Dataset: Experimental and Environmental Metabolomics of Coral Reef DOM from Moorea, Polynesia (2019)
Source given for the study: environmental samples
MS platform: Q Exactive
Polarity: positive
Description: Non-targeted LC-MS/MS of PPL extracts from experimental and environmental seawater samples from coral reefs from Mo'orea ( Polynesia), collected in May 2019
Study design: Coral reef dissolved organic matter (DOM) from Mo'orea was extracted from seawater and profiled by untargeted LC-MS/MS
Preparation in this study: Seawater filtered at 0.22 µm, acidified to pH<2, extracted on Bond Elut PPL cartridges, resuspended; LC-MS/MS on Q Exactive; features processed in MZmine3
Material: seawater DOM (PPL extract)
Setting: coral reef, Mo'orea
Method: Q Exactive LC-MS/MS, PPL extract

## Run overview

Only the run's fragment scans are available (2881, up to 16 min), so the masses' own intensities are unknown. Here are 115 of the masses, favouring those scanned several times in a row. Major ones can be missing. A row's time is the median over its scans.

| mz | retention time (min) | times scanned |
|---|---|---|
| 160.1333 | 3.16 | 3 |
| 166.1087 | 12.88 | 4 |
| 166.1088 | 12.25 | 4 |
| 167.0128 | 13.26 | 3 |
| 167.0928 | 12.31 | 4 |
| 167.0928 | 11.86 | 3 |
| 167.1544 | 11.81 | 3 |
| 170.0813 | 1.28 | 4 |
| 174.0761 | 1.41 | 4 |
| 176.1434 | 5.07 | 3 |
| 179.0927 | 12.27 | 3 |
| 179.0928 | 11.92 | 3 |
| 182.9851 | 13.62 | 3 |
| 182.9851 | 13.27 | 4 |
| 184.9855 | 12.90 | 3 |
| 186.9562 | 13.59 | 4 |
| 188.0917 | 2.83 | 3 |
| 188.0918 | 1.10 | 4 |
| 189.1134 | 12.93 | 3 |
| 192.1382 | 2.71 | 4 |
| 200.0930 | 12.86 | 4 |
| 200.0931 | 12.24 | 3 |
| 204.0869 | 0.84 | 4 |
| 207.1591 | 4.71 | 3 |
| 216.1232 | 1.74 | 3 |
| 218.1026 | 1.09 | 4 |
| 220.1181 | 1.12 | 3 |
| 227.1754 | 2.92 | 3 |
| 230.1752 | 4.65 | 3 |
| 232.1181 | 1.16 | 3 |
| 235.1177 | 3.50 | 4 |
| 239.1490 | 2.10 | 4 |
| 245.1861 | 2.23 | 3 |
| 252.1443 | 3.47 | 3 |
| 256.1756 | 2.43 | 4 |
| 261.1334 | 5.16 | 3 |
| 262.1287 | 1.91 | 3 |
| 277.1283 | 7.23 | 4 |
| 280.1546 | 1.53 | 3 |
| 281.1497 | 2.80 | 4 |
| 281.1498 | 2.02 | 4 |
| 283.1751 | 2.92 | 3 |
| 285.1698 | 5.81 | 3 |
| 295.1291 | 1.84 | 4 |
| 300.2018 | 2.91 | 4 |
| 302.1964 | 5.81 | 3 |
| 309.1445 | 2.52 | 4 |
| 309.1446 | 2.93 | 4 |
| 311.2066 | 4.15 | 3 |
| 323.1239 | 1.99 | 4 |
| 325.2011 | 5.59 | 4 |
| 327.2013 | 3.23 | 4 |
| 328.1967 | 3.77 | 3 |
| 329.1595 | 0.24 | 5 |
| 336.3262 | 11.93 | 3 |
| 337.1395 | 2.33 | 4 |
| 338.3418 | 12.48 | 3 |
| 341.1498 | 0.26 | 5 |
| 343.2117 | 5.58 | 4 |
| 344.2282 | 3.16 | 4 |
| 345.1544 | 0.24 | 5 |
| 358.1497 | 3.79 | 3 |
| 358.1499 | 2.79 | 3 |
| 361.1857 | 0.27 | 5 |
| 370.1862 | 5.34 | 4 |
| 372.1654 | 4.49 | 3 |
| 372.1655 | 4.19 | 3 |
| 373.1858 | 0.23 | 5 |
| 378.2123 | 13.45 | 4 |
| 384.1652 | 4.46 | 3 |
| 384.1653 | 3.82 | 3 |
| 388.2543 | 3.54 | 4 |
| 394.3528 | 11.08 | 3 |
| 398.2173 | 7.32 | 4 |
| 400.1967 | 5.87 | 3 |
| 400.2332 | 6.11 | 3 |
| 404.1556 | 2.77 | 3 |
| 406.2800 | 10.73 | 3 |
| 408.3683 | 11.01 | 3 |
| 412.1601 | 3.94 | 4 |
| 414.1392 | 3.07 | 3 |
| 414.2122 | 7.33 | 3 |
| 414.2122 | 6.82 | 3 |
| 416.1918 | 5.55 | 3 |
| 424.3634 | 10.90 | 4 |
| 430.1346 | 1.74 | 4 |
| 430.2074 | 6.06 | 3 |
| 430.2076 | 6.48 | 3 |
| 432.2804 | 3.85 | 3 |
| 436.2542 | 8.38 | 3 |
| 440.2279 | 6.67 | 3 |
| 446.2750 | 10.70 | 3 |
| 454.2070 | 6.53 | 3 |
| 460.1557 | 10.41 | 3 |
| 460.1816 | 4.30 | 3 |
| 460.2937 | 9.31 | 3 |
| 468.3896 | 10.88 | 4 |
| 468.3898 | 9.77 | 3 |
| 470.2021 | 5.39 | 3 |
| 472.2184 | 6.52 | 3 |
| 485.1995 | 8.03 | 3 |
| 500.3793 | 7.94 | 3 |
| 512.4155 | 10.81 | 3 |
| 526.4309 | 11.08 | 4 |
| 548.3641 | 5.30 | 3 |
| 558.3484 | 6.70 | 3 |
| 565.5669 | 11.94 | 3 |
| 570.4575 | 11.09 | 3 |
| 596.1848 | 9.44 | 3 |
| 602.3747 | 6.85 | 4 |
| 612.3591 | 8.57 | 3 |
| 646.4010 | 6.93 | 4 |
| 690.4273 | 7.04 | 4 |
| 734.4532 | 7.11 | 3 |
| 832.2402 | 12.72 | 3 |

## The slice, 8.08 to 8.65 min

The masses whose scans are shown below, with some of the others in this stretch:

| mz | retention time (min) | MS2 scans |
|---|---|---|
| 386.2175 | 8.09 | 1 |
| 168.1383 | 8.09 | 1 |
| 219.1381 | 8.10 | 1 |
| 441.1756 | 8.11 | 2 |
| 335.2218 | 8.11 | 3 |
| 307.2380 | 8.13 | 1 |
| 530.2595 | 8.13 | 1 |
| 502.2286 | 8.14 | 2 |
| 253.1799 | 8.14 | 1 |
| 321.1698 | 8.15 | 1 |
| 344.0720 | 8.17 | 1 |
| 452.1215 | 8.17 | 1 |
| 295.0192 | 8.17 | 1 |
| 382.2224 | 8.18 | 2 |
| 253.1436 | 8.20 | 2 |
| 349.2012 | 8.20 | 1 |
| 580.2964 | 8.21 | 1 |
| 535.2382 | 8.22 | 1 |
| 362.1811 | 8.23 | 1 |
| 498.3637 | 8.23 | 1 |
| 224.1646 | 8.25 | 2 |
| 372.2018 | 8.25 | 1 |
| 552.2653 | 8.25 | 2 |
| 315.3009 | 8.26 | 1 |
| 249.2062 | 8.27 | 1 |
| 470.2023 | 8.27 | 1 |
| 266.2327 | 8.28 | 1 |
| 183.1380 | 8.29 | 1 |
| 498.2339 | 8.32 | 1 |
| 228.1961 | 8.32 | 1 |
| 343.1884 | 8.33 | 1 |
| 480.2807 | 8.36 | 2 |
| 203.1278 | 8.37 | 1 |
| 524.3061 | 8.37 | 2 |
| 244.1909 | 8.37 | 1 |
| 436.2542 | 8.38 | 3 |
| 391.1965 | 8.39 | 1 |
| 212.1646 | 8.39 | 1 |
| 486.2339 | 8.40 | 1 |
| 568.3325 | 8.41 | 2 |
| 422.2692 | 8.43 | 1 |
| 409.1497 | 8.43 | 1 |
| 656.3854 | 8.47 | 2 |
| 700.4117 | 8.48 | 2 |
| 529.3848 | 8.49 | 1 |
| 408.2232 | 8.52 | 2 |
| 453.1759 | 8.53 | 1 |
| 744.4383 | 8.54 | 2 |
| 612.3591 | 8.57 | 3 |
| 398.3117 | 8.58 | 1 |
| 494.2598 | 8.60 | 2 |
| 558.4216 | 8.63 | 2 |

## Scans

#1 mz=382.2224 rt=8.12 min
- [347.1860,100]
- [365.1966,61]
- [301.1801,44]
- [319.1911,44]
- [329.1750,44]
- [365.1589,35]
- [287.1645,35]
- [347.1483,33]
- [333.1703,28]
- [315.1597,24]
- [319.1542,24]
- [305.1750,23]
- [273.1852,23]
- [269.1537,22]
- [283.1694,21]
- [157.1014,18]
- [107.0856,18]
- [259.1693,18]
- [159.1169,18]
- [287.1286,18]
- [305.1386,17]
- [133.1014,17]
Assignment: Ion C20H32NO6+, likely [M+NH4]+ of C20H28O6; structure open.
Peaks: m/z 365.1966 C20H29O6+ (loss of NH3); m/z 347.1860 C20H27O5+ (loss of H2O + NH3); m/z 333.1703 C19H25O5+; m/z 329.1750 C20H25O4+ (loss of 2 H2O + NH3); m/z 319.1911 C19H27O4+ (loss of CH5NO2); m/z 319.1542 C18H23O5+; m/z 315.1597 C19H23O4+; m/z 305.1750 C18H25O4+ (loss of C2H7NO2); m/z 305.1386 C17H21O5+; m/z 301.1801 C19H25O3+; m/z 287.1645 C18H23O3+; m/z 287.1286 C17H19O4+; m/z 283.1694 C19H23O2+; m/z 273.1852 C18H25O2+ (loss of C2H7NO4); m/z 269.1537 C18H21O2+; m/z 259.1693 C17H23O2+ (loss of C3H9NO4); m/z 159.1169 C12H15+; m/z 157.1014 C12H13+; m/z 133.1014 C10H13+; m/z 107.0856 C8H11+

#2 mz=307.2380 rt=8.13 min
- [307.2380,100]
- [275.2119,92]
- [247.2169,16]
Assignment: Level 4: C18H31N2O2+.
Peaks: m/z 307.2380 precursor; m/z 275.2119 C17H27N2O+ (loss of CH4O); m/z 247.2169 C16H27N2+ (loss of C2H4O2)

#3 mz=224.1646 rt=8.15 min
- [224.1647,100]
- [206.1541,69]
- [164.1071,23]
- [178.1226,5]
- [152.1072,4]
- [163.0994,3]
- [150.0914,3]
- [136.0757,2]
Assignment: The ion is C13H22NO2+.
Peaks: m/z 224.1647 precursor; m/z 206.1541 C13H20NO+ (loss of H2O); m/z 178.1226 C11H16NO+ (loss of C2H6O); m/z 164.1071 C10H14NO+ (loss of C3H8O); m/z 152.1072 C9H14NO+ (loss of C4H8O); m/z 150.0914 C9H12NO+ (loss of C4H10O)

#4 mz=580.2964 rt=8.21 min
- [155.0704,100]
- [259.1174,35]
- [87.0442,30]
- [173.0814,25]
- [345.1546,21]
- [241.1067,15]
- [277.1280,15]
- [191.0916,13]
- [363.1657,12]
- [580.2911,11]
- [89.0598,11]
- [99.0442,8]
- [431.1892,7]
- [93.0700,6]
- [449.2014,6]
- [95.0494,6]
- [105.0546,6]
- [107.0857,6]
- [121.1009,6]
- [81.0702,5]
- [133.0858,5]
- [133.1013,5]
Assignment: Ion C26H46NO13+, likely [M+NH4]+ of C26H42O13; structure open. Class: Carboxylic acids and derivatives.
Peaks: m/z 580.2911 precursor; m/z 449.2014 C20H33O11+ (loss of C6H13NO2); m/z 363.1657 C16H27O9+; m/z 345.1546 C16H25O8+; m/z 277.1280 C12H21O7+; m/z 259.1174 C12H19O6+; m/z 241.1067 C12H17O5+; m/z 191.0916 C8H15O5+; m/z 173.0814 C8H13O4+; m/z 155.0704 C8H11O3+; m/z 133.1013 C10H13+; m/z 133.0858 C6H13O3+; m/z 121.1009 C9H13+; m/z 107.0857 C8H11+; m/z 105.0546 C4H9O3+; m/z 99.0442 C5H7O2+; m/z 95.0494 C6H7O+; m/z 93.0700 C7H9+; m/z 89.0598 C4H9O2+; m/z 87.0442 C4H7O2+; m/z 81.0702 C6H9+
Ranked candidates for C26H42O13 [M+NH4]+: 0.13 CCOC(=O)CC(C)OC(=O)CC(C)OC(=O)CC(C)OC(=O)CC(C)OC(=O)CC(C)OC(=O)CC(C)O (in silico); 0.87 other

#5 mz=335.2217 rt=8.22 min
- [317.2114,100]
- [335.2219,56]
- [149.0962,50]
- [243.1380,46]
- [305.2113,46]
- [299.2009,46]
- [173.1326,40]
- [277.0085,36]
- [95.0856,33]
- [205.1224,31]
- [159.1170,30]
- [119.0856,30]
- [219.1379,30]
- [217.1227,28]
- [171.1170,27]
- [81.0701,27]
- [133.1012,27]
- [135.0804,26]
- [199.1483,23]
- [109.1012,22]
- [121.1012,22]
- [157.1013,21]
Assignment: The ion is C20H31O4+.
Peaks: m/z 335.2219 precursor; m/z 317.2114 C20H29O3+ (loss of H2O); m/z 305.2113 C19H29O3+ (loss of CH2O); m/z 299.2009 C20H27O2+ (loss of 2 H2O); m/z 219.1379 C14H19O2+ (loss of C6H12O2); m/z 217.1227 C14H17O2+ (loss of C6H14O2); m/z 205.1224 C13H17O2+ (loss of C7H14O2); m/z 199.1483 C15H19+ (loss of C5H12O4); m/z 173.1326 C13H17+ (loss of C7H14O4); m/z 171.1170 C13H15+ (loss of C7H16O4); m/z 159.1170 C12H15+ (loss of C8H16O4); m/z 157.1013 C12H13+ (loss of C8H18O4); m/z 149.0962 C10H13O+ (loss of C10H18O3); m/z 135.0804 C9H11O+; m/z 133.1012 C10H13+; m/z 121.1012 C9H13+; m/z 119.0856 C9H11+; m/z 109.1012 C8H13+; m/z 95.0856 C7H11+; m/z 81.0701 C6H9+

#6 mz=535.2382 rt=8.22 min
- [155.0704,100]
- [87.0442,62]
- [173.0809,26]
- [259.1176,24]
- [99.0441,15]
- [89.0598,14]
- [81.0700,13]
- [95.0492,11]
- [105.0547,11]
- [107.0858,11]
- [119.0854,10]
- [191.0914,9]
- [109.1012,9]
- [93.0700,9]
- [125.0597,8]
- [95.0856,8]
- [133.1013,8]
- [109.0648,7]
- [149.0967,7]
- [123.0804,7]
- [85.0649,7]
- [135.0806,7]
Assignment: [M+H]+ of C24H38O13, probably CC(O)CC(=O)OC(C)CC(=O)OC(C)CC(=O)OC(C)CC(=O)OC(C)CC(=O)OC(C)CC(=O)O.
Peaks: m/z 259.1176 C12H19O6+; m/z 191.0914 C8H15O5+; m/z 173.0809 C8H13O4+; m/z 155.0704 C8H11O3+; m/z 149.0967 C10H13O+; m/z 135.0806 C9H11O+; m/z 133.1013 C10H13+; m/z 125.0597 C7H9O2+; m/z 123.0804 C8H11O+; m/z 119.0854 C9H11+; m/z 109.1012 C8H13+; m/z 109.0648 C7H9O+; m/z 107.0858 C8H11+; m/z 105.0547 C4H9O3+; m/z 99.0441 C5H7O2+; m/z 95.0856 C7H11+; m/z 95.0492 C6H7O+; m/z 93.0700 C7H9+; m/z 89.0598 C4H9O2+; m/z 87.0442 C4H7O2+; m/z 85.0649 C5H9O+; m/z 81.0700 C6H9+
Ranked candidates for C24H38O13 [M+H]+: 0.71 CC(O)CC(=O)OC(C)CC(=O)OC(C)CC(=O)OC(C)CC(=O)OC(C)CC(=O)OC(C)CC(=O)O; 0.29 other

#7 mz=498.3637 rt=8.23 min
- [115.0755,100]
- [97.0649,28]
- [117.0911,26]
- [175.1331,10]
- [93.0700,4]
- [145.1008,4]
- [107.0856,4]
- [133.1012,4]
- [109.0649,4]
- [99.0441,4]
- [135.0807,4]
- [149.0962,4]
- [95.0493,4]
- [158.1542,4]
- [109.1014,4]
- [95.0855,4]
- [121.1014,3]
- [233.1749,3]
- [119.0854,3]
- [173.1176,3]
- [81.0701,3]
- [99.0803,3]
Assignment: Ion C24H52NO9+, likely [M+NH4]+ of C24H48O9; structure open.
Peaks: m/z 175.1331 C9H19O3+; m/z 145.1008 C11H13+; m/z 133.1012 C10H13+; m/z 117.0911 C6H13O2+; m/z 115.0755 C6H11O2+; m/z 107.0856 C8H11+; m/z 97.0649 C6H9O+; m/z 93.0700 C7H9+

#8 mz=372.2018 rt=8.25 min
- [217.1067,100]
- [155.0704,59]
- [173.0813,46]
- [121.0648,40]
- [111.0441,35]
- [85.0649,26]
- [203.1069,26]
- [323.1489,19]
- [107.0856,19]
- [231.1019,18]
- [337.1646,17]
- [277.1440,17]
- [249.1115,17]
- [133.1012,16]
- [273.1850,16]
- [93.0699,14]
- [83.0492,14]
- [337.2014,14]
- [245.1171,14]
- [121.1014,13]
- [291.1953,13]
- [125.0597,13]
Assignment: Ion C18H30NO7+, likely [M+NH4]+ of C18H26O7; structure open.
Peaks: m/z 337.1646 C18H25O6+ (loss of H2O + NH3); m/z 323.1489 C17H23O6+; m/z 277.1440 C16H21O4+; m/z 245.1171 C15H17O3+; m/z 217.1067 C10H17O5+ (loss of C8H13NO2); m/z 203.1069 C13H15O2+; m/z 173.0813 C8H13O4+ (loss of C10H17NO3); m/z 155.0704 C8H11O3+; m/z 133.1012 C10H13+; m/z 125.0597 C7H9O2+; m/z 121.1014 C9H13+; m/z 121.0648 C8H9O+; m/z 111.0441 C6H7O2+; m/z 107.0856 C8H11+; m/z 93.0699 C7H9+; m/z 85.0649 C5H9O+; m/z 83.0492 C5H7O+

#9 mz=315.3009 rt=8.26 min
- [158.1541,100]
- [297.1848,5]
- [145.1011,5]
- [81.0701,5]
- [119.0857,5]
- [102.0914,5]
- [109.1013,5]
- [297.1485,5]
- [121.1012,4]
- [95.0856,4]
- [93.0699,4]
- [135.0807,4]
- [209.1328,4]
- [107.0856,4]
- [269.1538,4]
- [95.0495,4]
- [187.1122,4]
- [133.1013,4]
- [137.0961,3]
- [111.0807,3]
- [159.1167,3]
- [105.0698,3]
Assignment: Best ion formula, uncertain: C18H39N2O2+. Another ion of the same compound would help confirm this.
Peaks: m/z 158.1541 C9H20NO+ (loss of C9H19NO); m/z 145.1011 C11H13+; m/z 121.1012 C9H13+; m/z 119.0857 C9H11+; m/z 109.1013 C8H13+; m/z 102.0914 C5H12NO+; m/z 95.0856 C7H11+; m/z 93.0699 C7H9+; m/z 81.0701 C6H9+

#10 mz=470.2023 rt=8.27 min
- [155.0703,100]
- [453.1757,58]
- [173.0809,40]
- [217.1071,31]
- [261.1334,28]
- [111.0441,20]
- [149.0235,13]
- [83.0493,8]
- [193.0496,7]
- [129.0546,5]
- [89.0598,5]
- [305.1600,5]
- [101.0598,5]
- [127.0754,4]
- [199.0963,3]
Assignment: Ion C22H32NO10+, likely [M+NH4]+ of C22H28O10; structure open. Class: Carboxylic acids and derivatives.
Peaks: m/z 453.1757 C22H29O10+ (loss of NH3); m/z 305.1600 C14H25O7+ (loss of C8H7NO3); m/z 261.1334 C12H21O6+; m/z 217.1071 C10H17O5+; m/z 193.0496 C10H9O4+; m/z 173.0809 C8H13O4+; m/z 155.0703 C8H11O3+; m/z 149.0235 C8H5O3+; m/z 129.0546 C6H9O3+; m/z 127.0754 C7H11O2+; m/z 111.0441 C6H7O2+; m/z 101.0598 C5H9O2+; m/z 89.0598 C4H9O2+; m/z 83.0493 C5H7O+
Ranked candidates for C22H28O10 [M+NH4]+: 0.43 O=C1CCCCC(=O)OCCOCCOC(=O)c2ccccc2C(=O)OCCOCCO1; 0.05 O=C1CCCCC(=O)OCCOCCOC(=O)c2cccc(c2)C(=O)OCCOCCO1; 0.04 O=C1CCCCC(=O)OCCOC(=O)c2ccccc2C(=O)OCCOCCOCCO1 (in silico); 0.48 other

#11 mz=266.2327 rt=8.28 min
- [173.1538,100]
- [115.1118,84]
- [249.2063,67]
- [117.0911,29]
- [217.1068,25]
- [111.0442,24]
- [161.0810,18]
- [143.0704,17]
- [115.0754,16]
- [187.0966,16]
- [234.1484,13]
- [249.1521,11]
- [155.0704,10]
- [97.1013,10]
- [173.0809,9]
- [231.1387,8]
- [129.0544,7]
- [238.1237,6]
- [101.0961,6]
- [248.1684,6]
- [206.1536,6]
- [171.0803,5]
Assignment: Ion C13H32NO4+, likely [M+NH4]+ of C13H28O4; structure open. Class: Organooxygen compounds.
Peaks: m/z 249.2063 C13H29O4+ (loss of NH3); m/z 173.1538 C10H21O2+; m/z 117.0911 C6H13O2+; m/z 115.1118 C7H15O+; m/z 115.0754 C6H11O2+; m/z 101.0961 C6H13O+; m/z 97.1013 C7H13+

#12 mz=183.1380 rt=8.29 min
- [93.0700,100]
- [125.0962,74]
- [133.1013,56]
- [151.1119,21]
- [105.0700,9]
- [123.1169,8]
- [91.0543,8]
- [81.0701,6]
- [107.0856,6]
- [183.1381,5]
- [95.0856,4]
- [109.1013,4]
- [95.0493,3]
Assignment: The ion is C11H19O2+.
Peaks: m/z 183.1381 precursor; m/z 151.1119 C10H15O+ (loss of CH4O); m/z 133.1013 C10H13+; m/z 125.0962 C8H13O+ (loss of C3H6O); m/z 123.1169 C9H15+ (loss of C2H4O2); m/z 109.1013 C8H13+ (loss of C3H6O2); m/z 107.0856 C8H11+ (loss of C3H8O2); m/z 105.0700 C8H9+; m/z 95.0856 C7H11+ (loss of C4H8O2); m/z 93.0700 C7H9+ (loss of C4H10O2); m/z 91.0543 C7H7+; m/z 81.0701 C6H9+ (loss of C5H10O2)

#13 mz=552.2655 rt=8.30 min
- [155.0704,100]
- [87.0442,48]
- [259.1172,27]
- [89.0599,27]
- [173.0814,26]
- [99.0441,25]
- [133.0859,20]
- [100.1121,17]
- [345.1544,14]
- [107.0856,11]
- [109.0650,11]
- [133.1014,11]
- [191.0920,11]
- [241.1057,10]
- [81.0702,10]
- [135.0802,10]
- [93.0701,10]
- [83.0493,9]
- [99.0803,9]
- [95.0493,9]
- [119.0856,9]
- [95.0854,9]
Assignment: Elutes with scan 6, and the two masses fit one molecule, C24H38O13, as [M+H]+ there and [M+NH4]+ here. So this ion is probably C24H42NO13+.
Peaks: m/z 345.1544 C16H25O8+; m/z 259.1172 C12H19O6+; m/z 191.0920 C8H15O5+; m/z 173.0814 C8H13O4+; m/z 155.0704 C8H11O3+; m/z 135.0802 C9H11O+; m/z 133.1014 C10H13+; m/z 133.0859 C6H13O3+; m/z 119.0856 C9H11+; m/z 109.0650 C7H9O+; m/z 107.0856 C8H11+; m/z 99.0803 C6H11O+; m/z 99.0441 C5H7O2+; m/z 95.0854 C7H11+; m/z 95.0493 C6H7O+; m/z 93.0701 C7H9+; m/z 89.0599 C4H9O2+; m/z 87.0442 C4H7O2+; m/z 83.0493 C5H7O+; m/z 81.0702 C6H9+

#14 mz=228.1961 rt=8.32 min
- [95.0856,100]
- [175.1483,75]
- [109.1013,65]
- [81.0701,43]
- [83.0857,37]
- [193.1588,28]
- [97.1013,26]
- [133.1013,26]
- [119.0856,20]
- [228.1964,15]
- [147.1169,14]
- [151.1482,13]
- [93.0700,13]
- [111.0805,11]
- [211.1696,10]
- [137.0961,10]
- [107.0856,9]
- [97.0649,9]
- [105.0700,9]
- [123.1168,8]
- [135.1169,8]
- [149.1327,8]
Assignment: The ion is C13H26NO2+. Class: Fatty Acyls.
Peaks: m/z 228.1964 precursor; m/z 211.1696 C13H23O2+ (loss of NH3); m/z 193.1588 C13H21O+ (loss of H2O + NH3); m/z 175.1483 C13H19+ (loss of 2 H2O + NH3); m/z 151.1482 C11H19+ (loss of C2H7NO2); m/z 149.1327 C11H17+; m/z 147.1169 C11H15+; m/z 135.1169 C10H15+; m/z 133.1013 C10H13+; m/z 123.1168 C9H15+ (loss of C4H11NO2); m/z 119.0856 C9H11+; m/z 111.0805 C7H11O+ (loss of C6H15NO); m/z 109.1013 C8H13+ (loss of C5H13NO2); m/z 107.0856 C8H11+; m/z 105.0700 C8H9+; m/z 97.1013 C7H13+ (loss of C6H13NO2); m/z 97.0649 C6H9O+ (loss of C7H17NO); m/z 95.0856 C7H11+ (loss of C6H15NO2); m/z 93.0700 C7H9+; m/z 83.0857 C6H11+ (loss of C7H15NO2); m/z 81.0701 C6H9+ (loss of C7H17NO2)

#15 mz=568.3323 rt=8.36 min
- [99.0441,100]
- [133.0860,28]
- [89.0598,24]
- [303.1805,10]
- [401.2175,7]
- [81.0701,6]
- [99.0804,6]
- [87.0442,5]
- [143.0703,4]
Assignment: Ion C26H50NO12+, likely [M+NH4]+ of C26H46O12; structure open. Class: Carboxylic acids and derivatives.
Peaks: m/z 303.1805 C15H27O6+; m/z 143.0703 C7H11O3+; m/z 133.0860 C6H13O3+; m/z 99.0804 C6H11O+; m/z 99.0441 C5H7O2+; m/z 89.0598 C4H9O2+; m/z 87.0442 C4H7O2+; m/z 81.0701 C6H9+

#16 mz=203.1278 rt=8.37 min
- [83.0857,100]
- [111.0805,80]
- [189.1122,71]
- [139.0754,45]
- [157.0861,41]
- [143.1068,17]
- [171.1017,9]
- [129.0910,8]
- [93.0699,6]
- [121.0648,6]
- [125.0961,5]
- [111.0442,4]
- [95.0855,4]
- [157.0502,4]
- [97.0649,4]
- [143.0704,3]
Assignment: Ion C10H19O4+, likely [M+H]+ of C10H18O4; structure open. Class: Fatty Acyls.
Peaks: m/z 189.1122 C9H17O4+ (loss of CH2); m/z 171.1017 C9H15O3+ (loss of CH4O); m/z 157.0861 C8H13O3+ (loss of C2H6O); m/z 143.1068 C8H15O2+ (loss of C2H4O2); m/z 139.0754 C8H11O2+; m/z 129.0910 C7H13O2+ (loss of C3H6O2); m/z 125.0961 C8H13O+ (loss of C2H6O3); m/z 121.0648 C8H9O+; m/z 111.0805 C7H11O+ (loss of C3H8O3); m/z 111.0442 C6H7O2+; m/z 95.0855 C7H11+ (loss of C3H8O4); m/z 93.0699 C7H9+; m/z 83.0857 C6H11+ (loss of C4H8O4)
Ranked candidates for C10H18O4 [M+H]+: 0.18 8-ethoxy-8-oxooctanoic acid, CCOC(=O)CCCCCCC(=O)O; 0.13 Dimethyl suberate, COC(=O)CCCCCCC(=O)OC; 0.09 Sebacic acid, O=C(O)CCCCCCCCC(=O)O; 0.08 COC(=O)CCCCCCCC(=O)O; 0.52 other

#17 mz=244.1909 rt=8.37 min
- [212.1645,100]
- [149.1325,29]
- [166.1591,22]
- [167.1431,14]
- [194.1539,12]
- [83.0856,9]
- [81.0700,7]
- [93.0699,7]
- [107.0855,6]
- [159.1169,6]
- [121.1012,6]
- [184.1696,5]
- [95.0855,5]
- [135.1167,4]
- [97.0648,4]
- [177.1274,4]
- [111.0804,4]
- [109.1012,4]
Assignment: Ion C13H26NO3+, likely [M+H]+ of C13H25NO3; structure open. Class: Fatty Acyls.
Peaks: m/z 212.1645 C12H22NO2+ (loss of CH4O); m/z 194.1539 C12H20NO+; m/z 184.1696 C11H22NO+ (loss of C2H4O2); m/z 177.1274 C12H17O+; m/z 167.1431 C11H19O+ (loss of C2H7NO2); m/z 166.1591 C11H20N+ (loss of C2H6O3); m/z 159.1169 C12H15+; m/z 149.1325 C11H17+; m/z 135.1167 C10H15+; m/z 121.1012 C9H13+; m/z 107.0855 C8H11+; m/z 97.0648 C6H9O+ (loss of C7H17NO2); m/z 95.0855 C7H11+ (loss of C6H15NO3); m/z 93.0699 C7H9+; m/z 83.0856 C6H11+ (loss of C7H15NO3); m/z 81.0700 C6H9+ (loss of C7H17NO3)

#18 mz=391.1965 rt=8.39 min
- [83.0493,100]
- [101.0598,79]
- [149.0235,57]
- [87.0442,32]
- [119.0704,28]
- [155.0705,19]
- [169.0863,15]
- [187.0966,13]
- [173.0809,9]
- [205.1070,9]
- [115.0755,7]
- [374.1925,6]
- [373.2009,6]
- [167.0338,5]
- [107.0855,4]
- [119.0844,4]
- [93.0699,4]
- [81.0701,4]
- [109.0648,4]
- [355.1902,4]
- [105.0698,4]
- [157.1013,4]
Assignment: Ion C18H31O9+, likely [M+H]+ of C18H30O9; structure open. Class: Carboxylic acids and derivatives.
Peaks: m/z 205.1070 C9H17O5+ (loss of C9H14O4); m/z 187.0966 C9H15O4+; m/z 173.0809 C8H13O4+; m/z 169.0863 C9H13O3+; m/z 167.0338 C8H7O4+; m/z 155.0705 C8H11O3+; m/z 149.0235 C8H5O3+; m/z 119.0704 C5H11O3+; m/z 115.0755 C6H11O2+; m/z 107.0855 C8H11+; m/z 101.0598 C5H9O2+; m/z 87.0442 C4H7O2+; m/z 83.0493 C5H7O+

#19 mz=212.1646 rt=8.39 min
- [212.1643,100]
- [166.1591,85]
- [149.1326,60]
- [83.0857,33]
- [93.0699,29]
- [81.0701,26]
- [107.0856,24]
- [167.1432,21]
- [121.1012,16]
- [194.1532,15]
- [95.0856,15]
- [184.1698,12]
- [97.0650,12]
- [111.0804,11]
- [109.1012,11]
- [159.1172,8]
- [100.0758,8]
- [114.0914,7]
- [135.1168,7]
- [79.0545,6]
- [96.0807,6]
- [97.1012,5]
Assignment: The ion is C12H22NO2+.
Peaks: m/z 212.1643 precursor; m/z 194.1532 C12H20NO+ (loss of H2O); m/z 184.1698 C11H22NO+ (loss of CO); m/z 167.1432 C11H19O+ (loss of CH3NO); m/z 166.1591 C11H20N+ (loss of CH2O2); m/z 159.1172 C12H15+ (loss of 2 H2O + NH3); m/z 149.1326 C11H17+ (loss of CH5NO2); m/z 135.1168 C10H15+ (loss of C2H7NO2); m/z 121.1012 C9H13+ (loss of C3H9NO2); m/z 114.0914 C6H12NO+ (loss of C6H10O); m/z 111.0804 C7H11O+ (loss of C5H11NO); m/z 109.1012 C8H13+ (loss of C4H9NO2); m/z 107.0856 C8H11+ (loss of C4H11NO2); m/z 100.0758 C5H10NO+ (loss of C7H12O); m/z 97.1012 C7H13+ (loss of C5H9NO2); m/z 97.0650 C6H9O+ (loss of C6H13NO); m/z 96.0807 C6H10N+ (loss of C6H12O2); m/z 95.0856 C7H11+ (loss of C5H11NO2); m/z 93.0699 C7H9+ (loss of C5H13NO2); m/z 83.0857 C6H11+ (loss of C6H11NO2); m/z 81.0701 C6H9+ (loss of C6H13NO2); m/z 79.0545 C6H7+ (loss of C6H15NO2)

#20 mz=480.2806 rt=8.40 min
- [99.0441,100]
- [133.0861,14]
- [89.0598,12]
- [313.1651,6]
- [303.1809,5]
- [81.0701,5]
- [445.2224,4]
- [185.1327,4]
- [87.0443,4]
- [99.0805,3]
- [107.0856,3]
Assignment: Ion C22H42NO10+, likely [M+NH4]+ of C22H38O10; structure open.
Peaks: m/z 303.1809 C15H27O6+ (loss of C7H15NO4); m/z 133.0861 C6H13O3+; m/z 99.0441 C5H7O2+; m/z 89.0598 C4H9O2+; m/z 81.0701 C6H9+

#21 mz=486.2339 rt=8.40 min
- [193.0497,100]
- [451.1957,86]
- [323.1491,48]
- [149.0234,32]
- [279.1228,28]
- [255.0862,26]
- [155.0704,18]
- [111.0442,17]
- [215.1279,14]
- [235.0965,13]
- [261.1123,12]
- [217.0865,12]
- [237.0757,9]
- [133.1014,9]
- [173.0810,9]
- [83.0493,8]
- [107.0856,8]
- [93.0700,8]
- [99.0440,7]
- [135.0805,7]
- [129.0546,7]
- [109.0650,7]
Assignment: Ion C23H36NO10+, likely [M+NH4]+ of C23H32O10; structure open.
Peaks: m/z 451.1957 C23H31O9+ (loss of H2O + NH3); m/z 323.1491 C17H23O6+ (loss of C6H13NO4); m/z 279.1228 C15H19O5+; m/z 261.1123 C15H17O4+; m/z 255.0862 C12H15O6+; m/z 237.0757 C12H13O5+; m/z 235.0965 C13H15O4+; m/z 217.0865 C13H13O3+; m/z 215.1279 C11H19O4+; m/z 193.0497 C10H9O4+; m/z 173.0810 C8H13O4+; m/z 155.0704 C8H11O3+; m/z 149.0234 C8H5O3+; m/z 135.0805 C9H11O+; m/z 133.1014 C10H13+; m/z 129.0546 C6H9O3+; m/z 111.0442 C6H7O2+; m/z 109.0650 C7H9O+; m/z 107.0856 C8H11+; m/z 99.0440 C5H7O2+; m/z 93.0700 C7H9+; m/z 83.0493 C5H7O+

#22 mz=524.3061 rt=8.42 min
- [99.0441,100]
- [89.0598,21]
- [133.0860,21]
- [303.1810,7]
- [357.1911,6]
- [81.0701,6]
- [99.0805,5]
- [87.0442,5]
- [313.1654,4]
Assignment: Ion C24H46NO11+, likely [M+NH4]+ of C24H42O11; structure open. Class: Organooxygen compounds.
Peaks: m/z 303.1810 C15H27O6+; m/z 133.0860 C6H13O3+; m/z 99.0805 C6H11O+; m/z 99.0441 C5H7O2+; m/z 89.0598 C4H9O2+; m/z 87.0442 C4H7O2+; m/z 81.0701 C6H9+

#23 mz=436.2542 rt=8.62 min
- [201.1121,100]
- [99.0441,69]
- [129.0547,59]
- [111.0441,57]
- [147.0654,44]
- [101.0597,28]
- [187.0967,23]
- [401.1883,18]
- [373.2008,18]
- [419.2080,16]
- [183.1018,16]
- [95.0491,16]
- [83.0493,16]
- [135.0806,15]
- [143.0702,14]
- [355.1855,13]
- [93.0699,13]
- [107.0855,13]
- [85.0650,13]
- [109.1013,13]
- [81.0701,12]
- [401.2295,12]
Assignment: Ion C20H38NO9+, likely [M+NH4]+ of C20H34O9; structure open.
Peaks: m/z 201.1121 C10H17O4+; m/z 187.0967 C9H15O4+; m/z 183.1018 C10H15O3+; m/z 147.0654 C6H11O4+; m/z 143.0702 C7H11O3+; m/z 135.0806 C9H11O+; m/z 129.0547 C6H9O3+; m/z 111.0441 C6H7O2+; m/z 109.1013 C8H13+; m/z 107.0855 C8H11+; m/z 101.0597 C5H9O2+; m/z 99.0441 C5H7O2+; m/z 95.0491 C6H7O+; m/z 93.0699 C7H9+; m/z 85.0650 C5H9O+; m/z 83.0493 C5H7O+; m/z 81.0701 C6H9+

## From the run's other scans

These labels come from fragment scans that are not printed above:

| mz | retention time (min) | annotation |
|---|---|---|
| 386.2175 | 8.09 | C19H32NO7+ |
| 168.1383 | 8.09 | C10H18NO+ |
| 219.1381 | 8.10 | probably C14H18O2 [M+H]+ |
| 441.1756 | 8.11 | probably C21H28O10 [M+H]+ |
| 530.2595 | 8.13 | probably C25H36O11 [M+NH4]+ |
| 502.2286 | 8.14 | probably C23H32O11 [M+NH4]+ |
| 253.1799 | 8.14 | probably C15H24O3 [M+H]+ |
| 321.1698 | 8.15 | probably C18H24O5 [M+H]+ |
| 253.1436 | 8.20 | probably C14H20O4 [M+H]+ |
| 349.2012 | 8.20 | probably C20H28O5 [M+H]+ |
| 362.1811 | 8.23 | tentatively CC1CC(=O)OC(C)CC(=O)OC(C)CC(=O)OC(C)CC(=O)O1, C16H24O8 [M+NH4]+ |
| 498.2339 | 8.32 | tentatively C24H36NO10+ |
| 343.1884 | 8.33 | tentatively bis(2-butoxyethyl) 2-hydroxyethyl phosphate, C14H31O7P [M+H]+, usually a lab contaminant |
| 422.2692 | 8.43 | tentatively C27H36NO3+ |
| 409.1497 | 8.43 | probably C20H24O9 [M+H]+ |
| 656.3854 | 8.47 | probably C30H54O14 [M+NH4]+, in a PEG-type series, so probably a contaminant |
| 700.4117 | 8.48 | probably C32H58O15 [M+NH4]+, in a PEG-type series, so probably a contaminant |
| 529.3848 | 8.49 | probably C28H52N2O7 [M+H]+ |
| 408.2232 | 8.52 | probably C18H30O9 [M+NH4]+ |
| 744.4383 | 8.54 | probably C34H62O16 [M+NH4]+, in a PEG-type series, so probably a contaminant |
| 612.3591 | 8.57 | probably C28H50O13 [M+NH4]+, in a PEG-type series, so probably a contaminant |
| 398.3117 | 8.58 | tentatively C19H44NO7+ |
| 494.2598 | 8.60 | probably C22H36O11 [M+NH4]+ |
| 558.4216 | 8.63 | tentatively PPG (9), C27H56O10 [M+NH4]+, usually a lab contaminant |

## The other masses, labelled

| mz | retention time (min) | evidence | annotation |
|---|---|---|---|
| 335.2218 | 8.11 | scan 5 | C20H31O4+ |
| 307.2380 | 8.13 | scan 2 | C18H31N2O2+ |
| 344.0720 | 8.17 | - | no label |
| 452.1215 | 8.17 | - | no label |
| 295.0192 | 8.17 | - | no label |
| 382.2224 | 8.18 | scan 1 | probably C20H28O6 [M+NH4]+ |
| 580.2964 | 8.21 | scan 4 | probably C26H42O13 [M+NH4]+ |
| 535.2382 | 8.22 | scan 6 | likely CC(O)CC(=O)OC(C)CC(=O)OC(C)CC(=O)OC(C)CC(=O)OC(C)CC(=O)OC(C)CC(=O)O, C24H38O13 [M+H]+, usually a lab contaminant |
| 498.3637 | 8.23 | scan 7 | probably C24H48O9 [M+NH4]+ |
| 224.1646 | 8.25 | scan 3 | C13H22NO2+ |
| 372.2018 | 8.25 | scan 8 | probably C18H26O7 [M+NH4]+ |
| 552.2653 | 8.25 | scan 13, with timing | probably [M+NH4]+ of the molecule that gives 535.2382 (C24H38O13), usually a lab contaminant |
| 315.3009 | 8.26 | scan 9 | tentatively C18H39N2O2+ |
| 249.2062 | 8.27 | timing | probably [M+H]+ of the molecule that gives 266.2327 (C13H28O4) |
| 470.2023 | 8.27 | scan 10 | probably C22H28O10 [M+NH4]+ |
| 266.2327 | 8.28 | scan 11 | probably C13H28O4 [M+NH4]+ |
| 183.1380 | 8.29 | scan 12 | C11H19O2+ |
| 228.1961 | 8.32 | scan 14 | C13H26NO2+ |
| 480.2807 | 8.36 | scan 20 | probably C22H38O10 [M+NH4]+, in a PEG-type series, so probably a contaminant |
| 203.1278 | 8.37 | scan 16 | probably C10H18O4 [M+H]+ |
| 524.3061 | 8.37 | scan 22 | probably C24H42O11 [M+NH4]+, in a PEG-type series, so probably a contaminant |
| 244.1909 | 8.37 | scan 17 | probably C13H25NO3 [M+H]+ |
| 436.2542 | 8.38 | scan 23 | probably C20H34O9 [M+NH4]+, in a PEG-type series, so probably a contaminant |
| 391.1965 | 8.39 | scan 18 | probably C18H30O9 [M+H]+ |
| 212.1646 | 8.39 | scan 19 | C12H22NO2+ |
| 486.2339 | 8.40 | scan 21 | probably C23H32O10 [M+NH4]+ |
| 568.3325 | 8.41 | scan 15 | probably C26H46O12 [M+NH4]+, in a PEG-type series, so probably a contaminant |
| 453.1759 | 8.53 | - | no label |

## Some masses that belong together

- At 8.22 min, 2 masses probably come from one molecule, likely CC(O)CC(=O)OC(C)CC(=O)OC(C)CC(=O)OC(C)CC(=O)OC(C)CC(=O)OC(C)CC(=O)O (C24H38O13), usually a lab contaminant: 535.2382 [M+H]+ and 552.2653 [M+NH4]+.
- At 8.28 min, 2 masses probably come from one molecule, C13H28O4: 266.2327 [M+NH4]+ and 249.2062 [M+H]+.